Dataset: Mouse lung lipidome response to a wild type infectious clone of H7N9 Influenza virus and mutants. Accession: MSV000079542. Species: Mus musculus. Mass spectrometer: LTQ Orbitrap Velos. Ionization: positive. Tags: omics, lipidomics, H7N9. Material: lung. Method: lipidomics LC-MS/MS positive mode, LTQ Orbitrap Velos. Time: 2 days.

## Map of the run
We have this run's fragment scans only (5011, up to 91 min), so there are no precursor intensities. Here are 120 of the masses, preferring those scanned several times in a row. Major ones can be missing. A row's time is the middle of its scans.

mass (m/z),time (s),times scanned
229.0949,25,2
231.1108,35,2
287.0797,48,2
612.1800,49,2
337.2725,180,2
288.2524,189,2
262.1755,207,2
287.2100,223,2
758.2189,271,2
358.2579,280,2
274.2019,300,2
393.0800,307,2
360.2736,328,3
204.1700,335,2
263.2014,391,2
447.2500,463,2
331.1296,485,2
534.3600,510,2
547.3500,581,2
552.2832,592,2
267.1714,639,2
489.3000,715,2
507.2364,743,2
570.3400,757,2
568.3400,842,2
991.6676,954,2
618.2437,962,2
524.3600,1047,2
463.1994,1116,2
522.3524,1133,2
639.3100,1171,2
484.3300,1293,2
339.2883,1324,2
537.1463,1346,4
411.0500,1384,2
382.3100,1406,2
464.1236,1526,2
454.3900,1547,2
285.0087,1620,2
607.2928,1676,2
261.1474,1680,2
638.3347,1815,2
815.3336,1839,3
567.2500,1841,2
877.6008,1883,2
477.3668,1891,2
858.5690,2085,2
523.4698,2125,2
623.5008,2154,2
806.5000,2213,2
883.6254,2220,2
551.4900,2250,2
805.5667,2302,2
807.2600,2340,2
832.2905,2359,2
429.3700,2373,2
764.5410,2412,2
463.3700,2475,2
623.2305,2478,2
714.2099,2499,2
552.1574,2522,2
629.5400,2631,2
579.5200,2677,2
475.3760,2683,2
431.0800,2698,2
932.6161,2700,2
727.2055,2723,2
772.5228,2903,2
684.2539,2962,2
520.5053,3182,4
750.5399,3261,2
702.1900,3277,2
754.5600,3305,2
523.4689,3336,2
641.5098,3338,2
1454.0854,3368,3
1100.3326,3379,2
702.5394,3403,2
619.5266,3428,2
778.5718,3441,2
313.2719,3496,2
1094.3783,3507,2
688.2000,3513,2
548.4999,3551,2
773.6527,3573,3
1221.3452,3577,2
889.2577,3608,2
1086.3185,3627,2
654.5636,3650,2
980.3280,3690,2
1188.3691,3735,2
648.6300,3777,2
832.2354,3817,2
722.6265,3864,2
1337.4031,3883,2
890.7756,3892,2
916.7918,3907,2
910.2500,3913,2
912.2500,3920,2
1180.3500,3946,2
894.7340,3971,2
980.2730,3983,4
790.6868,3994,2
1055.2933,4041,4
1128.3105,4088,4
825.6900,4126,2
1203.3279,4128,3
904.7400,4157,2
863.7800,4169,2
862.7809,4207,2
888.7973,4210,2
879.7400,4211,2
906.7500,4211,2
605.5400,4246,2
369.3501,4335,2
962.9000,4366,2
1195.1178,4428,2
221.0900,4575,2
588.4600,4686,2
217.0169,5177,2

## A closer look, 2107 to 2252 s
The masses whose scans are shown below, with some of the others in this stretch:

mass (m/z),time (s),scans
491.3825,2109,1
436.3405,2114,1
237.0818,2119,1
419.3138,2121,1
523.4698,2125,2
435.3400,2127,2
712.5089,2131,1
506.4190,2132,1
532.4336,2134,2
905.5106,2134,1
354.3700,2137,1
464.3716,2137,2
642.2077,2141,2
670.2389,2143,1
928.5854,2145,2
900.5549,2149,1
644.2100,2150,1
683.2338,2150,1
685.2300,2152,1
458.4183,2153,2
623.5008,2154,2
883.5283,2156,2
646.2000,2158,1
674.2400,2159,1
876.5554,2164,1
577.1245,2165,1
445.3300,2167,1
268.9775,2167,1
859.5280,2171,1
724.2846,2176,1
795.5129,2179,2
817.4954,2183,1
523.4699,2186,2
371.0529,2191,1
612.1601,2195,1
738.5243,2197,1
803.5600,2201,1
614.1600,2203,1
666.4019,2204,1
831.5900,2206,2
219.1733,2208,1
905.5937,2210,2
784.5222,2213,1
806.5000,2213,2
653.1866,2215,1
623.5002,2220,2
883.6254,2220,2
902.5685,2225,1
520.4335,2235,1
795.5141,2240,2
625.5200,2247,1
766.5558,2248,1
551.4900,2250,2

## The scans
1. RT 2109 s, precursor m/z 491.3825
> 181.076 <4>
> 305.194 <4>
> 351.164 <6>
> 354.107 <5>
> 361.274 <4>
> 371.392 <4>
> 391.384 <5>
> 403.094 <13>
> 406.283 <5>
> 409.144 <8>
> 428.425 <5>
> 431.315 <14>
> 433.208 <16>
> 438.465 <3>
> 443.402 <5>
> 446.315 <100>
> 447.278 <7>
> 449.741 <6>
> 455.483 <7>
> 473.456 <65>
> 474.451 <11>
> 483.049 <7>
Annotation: Tentative composition C29H51N2O4+. A better scan would help confirm this.

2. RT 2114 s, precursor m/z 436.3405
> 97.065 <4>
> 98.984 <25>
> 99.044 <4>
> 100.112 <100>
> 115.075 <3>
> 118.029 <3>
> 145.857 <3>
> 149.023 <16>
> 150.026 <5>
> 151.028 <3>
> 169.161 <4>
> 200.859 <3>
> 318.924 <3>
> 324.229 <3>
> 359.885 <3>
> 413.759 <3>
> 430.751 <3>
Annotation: Ranked ion formulas (unconfirmed): C26H46NO4+, score 0.65. If right, neutral C26H45NO4, [M+H]+. Assuming C26H46NO4+: fragments: 149.023 C8H5O3+, 100.112 C6H14N+. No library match.

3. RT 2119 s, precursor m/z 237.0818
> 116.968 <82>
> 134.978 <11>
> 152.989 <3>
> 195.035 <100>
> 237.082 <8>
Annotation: Likely inorganic or metal-containing ion. Estimated probability 0.93.

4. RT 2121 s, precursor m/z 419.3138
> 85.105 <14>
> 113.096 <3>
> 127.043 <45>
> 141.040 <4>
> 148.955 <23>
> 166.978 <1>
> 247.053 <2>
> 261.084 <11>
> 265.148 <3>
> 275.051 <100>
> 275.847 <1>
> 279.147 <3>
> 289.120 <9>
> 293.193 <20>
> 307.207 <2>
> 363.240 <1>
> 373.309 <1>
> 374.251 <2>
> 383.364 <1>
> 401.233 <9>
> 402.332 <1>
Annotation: Ion formula C26H43O4+; adduct and structure open. A better scan would help confirm this. Much of the strong signal is not assigned to this ion.

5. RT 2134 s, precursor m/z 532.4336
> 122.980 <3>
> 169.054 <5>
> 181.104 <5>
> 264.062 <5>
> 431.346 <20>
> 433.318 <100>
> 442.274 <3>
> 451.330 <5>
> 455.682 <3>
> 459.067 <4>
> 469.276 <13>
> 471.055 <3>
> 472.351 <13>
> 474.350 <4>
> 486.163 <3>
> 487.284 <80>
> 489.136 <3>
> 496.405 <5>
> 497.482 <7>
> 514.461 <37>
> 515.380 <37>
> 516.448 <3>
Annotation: Tentative composition C33H58NO4+. Much of the strong signal is not assigned to this ion.

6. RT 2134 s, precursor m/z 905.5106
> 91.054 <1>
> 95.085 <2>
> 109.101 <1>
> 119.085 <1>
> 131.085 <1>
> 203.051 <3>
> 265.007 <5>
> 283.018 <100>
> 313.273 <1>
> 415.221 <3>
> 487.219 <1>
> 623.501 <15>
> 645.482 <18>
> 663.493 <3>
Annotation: Lipid PI 38:6 (C47H79O13P, [M+Na]+); chains and positions are not fixed. Estimated probability 0.98.
Peak formulas, by exact mass:
  265.007 C6H11NaO8P+
  283.018 C6H13NaO9P+

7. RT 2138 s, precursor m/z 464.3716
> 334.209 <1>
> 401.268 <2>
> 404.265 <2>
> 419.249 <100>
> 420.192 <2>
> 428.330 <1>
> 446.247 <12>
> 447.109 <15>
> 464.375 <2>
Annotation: Tentative composition C28H50NO4+. A better scan would help confirm this. Much of the strong signal is not assigned to this ion.

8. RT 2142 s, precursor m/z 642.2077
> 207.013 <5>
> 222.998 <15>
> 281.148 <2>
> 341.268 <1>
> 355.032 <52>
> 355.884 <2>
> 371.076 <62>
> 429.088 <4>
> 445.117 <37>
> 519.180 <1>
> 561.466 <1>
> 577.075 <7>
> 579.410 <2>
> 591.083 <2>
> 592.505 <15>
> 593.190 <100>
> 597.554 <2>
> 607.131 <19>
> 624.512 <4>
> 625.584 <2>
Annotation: Likely siloxane background ion. A better scan would help confirm this. Estimated probability 0.93.

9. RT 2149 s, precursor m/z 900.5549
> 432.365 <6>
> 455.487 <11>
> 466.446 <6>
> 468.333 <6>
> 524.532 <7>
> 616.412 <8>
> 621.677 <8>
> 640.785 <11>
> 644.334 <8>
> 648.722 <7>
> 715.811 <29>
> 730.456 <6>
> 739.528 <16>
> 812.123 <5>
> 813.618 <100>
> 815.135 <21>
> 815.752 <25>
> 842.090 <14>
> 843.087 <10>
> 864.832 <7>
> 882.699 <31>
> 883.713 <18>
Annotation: Tentative composition C47H83NO13P+. Another ion of the same compound would help confirm this. Much of the strong signal is not assigned to this ion.

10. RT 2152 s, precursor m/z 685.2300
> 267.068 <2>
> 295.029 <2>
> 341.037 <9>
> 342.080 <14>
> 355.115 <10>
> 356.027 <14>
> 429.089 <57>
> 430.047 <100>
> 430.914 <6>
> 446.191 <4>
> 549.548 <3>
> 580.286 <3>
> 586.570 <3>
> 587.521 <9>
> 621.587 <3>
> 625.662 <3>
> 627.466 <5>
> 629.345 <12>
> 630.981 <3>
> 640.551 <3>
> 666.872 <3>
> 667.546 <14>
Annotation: Likely siloxane background ion. A better scan would help confirm this. Estimated probability 0.93.

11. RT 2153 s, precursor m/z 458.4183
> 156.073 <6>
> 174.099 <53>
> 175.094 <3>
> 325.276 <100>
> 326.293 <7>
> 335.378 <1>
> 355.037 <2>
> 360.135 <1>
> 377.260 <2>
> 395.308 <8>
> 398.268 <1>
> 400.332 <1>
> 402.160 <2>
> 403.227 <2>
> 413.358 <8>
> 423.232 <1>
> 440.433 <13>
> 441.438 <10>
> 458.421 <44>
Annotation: Ion formula C27H56NO4+; adduct and structure open. A better scan would help confirm this. Much of the strong signal is not assigned to this ion.

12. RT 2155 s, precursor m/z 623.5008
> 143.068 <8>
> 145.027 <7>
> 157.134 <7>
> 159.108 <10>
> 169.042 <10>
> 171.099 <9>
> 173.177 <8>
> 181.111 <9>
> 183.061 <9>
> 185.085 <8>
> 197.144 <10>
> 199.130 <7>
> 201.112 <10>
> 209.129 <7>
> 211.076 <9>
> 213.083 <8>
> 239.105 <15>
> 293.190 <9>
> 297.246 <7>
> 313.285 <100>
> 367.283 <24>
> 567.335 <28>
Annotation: Ion formula C41H67O4+; adduct and structure open. A better scan would help confirm this. Much of the strong signal is not assigned to this ion.

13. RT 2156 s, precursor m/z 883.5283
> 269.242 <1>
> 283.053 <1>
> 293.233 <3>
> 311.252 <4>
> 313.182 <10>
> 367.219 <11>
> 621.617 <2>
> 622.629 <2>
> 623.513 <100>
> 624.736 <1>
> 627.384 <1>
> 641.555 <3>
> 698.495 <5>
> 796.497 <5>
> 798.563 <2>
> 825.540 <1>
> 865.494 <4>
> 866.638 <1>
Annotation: Probably PI 38:6, C47H79O13P, as [M+H]+. A better scan would help confirm this. Estimated probability 0.90.
Peak formulas, by exact mass:
  623.513 C38H72O4P+

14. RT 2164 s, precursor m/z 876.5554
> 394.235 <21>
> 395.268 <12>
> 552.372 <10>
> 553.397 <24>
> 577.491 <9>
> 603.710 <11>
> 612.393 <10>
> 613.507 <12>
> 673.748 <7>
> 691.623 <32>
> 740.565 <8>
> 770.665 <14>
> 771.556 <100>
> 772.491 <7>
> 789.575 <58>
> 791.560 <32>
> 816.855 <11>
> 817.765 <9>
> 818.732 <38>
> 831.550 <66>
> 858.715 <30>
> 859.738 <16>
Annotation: Tentative composition C45H83NO13P+. Another ion of the same compound would help confirm this.

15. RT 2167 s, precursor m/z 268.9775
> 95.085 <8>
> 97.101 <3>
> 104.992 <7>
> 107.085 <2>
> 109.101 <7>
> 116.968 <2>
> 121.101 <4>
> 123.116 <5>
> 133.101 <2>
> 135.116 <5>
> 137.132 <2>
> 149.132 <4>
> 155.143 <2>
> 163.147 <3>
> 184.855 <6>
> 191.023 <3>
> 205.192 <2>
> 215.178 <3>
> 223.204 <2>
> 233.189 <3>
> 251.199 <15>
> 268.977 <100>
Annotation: No formula scored well. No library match.

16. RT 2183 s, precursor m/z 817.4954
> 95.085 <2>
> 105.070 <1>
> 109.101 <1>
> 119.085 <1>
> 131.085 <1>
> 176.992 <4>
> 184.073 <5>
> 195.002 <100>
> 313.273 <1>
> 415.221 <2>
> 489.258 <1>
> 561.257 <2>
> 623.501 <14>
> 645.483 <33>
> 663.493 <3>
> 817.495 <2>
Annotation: Tentative composition C44H75NaO10P+.
Peak formulas, by exact mass:
  176.992 C3H7NaO5P+
  195.002 C3H9NaO6P+
  817.495 precursor

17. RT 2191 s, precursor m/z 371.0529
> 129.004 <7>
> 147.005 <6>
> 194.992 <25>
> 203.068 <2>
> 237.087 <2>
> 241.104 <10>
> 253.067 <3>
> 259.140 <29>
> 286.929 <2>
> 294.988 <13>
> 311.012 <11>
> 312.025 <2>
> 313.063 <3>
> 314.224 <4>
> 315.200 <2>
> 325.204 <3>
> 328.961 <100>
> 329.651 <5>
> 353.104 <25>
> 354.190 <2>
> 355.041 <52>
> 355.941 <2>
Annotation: Likely metal adduct ion. A better scan would help confirm this. Estimated probability 0.76.

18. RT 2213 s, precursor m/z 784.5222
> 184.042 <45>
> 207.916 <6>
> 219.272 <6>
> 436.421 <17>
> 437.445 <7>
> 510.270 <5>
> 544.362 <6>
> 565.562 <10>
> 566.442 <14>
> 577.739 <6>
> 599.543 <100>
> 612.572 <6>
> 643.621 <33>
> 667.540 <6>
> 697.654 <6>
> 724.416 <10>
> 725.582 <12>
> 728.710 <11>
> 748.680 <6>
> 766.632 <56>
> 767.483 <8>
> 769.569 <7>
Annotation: Tentative composition C48H70N3O6+. Another ion of the same compound would help confirm this. Much of the strong signal is not assigned to this ion.

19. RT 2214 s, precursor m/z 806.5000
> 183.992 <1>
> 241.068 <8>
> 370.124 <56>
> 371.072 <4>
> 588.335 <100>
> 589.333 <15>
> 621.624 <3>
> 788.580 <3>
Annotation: Tentative composition C48H69N3NaO6+. A better scan would help confirm this.

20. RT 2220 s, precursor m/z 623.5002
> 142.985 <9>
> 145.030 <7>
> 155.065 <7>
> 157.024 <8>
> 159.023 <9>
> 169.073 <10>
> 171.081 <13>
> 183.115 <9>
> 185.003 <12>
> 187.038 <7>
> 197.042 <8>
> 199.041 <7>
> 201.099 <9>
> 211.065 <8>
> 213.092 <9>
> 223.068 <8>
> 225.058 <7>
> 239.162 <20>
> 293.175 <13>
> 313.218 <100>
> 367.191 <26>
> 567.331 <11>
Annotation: Ion formula C41H67O4+; adduct and structure open. A better scan would help confirm this.

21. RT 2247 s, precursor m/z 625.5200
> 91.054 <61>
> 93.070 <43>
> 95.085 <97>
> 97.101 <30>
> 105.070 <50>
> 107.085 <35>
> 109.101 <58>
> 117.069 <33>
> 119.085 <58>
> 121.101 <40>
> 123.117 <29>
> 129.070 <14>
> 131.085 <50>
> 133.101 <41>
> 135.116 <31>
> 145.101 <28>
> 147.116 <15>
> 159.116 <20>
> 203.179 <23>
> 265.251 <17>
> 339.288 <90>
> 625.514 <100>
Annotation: Ion C41H69O4+, likely [M+H-H2O]+ of C41H70O5; structure open. Estimated probability 0.98. Likely class: Glycerolipids.
Peak formulas, by exact mass:
  91.054 C7H7+
  93.070 C7H9+
  95.085 C7H11+
  97.101 C7H13+
  105.070 C8H9+
  107.085 C8H11+
  109.101 C8H13+
  117.069 C9H9+
  119.085 C9H11+
  121.101 C9H13+
  123.117 C9H15+
  129.070 C10H9+
  131.085 C10H11+
  133.101 C10H13+
  135.116 C10H15+
  145.101 C11H13+
  147.116 C11H15+
  159.116 C12H15+
  203.179 C15H23+
  265.251 C18H33O+
  339.288 C21H39O3+
  625.514 precursor

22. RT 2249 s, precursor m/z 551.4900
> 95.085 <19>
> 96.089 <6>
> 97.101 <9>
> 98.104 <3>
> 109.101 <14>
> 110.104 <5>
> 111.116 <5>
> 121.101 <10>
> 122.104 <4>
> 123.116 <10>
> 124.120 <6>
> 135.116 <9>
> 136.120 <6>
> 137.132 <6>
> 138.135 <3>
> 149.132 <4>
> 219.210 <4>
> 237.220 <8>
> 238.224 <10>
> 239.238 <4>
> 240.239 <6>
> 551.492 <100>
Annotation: By mass alone: 149.132 C11H17+, 137.132 C10H17+, 135.116 C10H15+, 123.116 C9H15+, 121.101 C9H13+, 111.116 C8H15+, 109.101 C8H13+, 97.101 C7H13+, 95.085 C7H11+. No formula scored well. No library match.

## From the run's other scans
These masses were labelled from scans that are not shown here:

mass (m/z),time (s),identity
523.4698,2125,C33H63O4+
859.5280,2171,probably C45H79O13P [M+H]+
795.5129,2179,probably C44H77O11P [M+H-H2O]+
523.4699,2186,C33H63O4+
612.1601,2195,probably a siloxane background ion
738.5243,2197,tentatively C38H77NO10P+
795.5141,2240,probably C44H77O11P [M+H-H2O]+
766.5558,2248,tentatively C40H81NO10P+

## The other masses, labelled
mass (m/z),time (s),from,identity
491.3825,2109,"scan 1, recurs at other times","tentatively C29H51N2O4+ (perhaps background, or a peak's tail)"
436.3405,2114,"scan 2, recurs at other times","unknown (perhaps background, or a peak's tail)"
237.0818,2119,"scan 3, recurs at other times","probably an inorganic or metal-containing ion (perhaps background, or a peak's tail)"
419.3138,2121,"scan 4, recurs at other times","probably C26H43O4+ (the spectrum may be mixed) (perhaps background, or a peak's tail)"
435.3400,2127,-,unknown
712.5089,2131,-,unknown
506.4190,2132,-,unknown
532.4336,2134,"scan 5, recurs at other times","tentatively C33H58NO4+ (the spectrum may be mixed) (perhaps background, or a peak's tail)"
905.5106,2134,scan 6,"PI 38:6, C47H79O13P [M+Na]+"
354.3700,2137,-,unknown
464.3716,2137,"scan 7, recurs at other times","tentatively C28H50NO4+ (the spectrum may be mixed) (perhaps background, or a peak's tail)"
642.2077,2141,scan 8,probably a siloxane background ion
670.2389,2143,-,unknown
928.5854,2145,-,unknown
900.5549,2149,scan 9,tentatively C47H83NO13P+ (the spectrum may be mixed)
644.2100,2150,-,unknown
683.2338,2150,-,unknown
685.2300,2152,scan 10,probably a siloxane background ion
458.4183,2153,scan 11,probably C27H56NO4+ (the spectrum may be mixed)
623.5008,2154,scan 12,probably C41H67O4+ (the spectrum may be mixed)
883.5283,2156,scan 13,"likely PI 38:6, C47H79O13P [M+H]+"
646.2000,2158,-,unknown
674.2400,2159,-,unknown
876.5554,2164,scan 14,tentatively C45H83NO13P+
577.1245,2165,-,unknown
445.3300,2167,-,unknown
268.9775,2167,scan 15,unknown
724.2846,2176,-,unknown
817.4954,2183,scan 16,tentatively C44H75NaO10P+
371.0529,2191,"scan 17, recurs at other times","probably a metal adduct ion (perhaps background, or a peak's tail)"
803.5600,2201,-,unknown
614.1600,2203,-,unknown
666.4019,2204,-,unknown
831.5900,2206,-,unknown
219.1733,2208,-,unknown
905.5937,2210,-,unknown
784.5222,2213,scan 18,tentatively C48H70N3O6+ (the spectrum may be mixed)
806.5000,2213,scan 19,tentatively C48H69N3NaO6+
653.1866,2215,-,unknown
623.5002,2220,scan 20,probably C41H67O4+
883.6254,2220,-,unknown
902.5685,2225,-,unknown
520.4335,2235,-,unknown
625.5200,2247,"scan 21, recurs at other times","probably C41H70O5 [M+H-H2O]+ (perhaps background, or a peak's tail)"
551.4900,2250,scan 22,unknown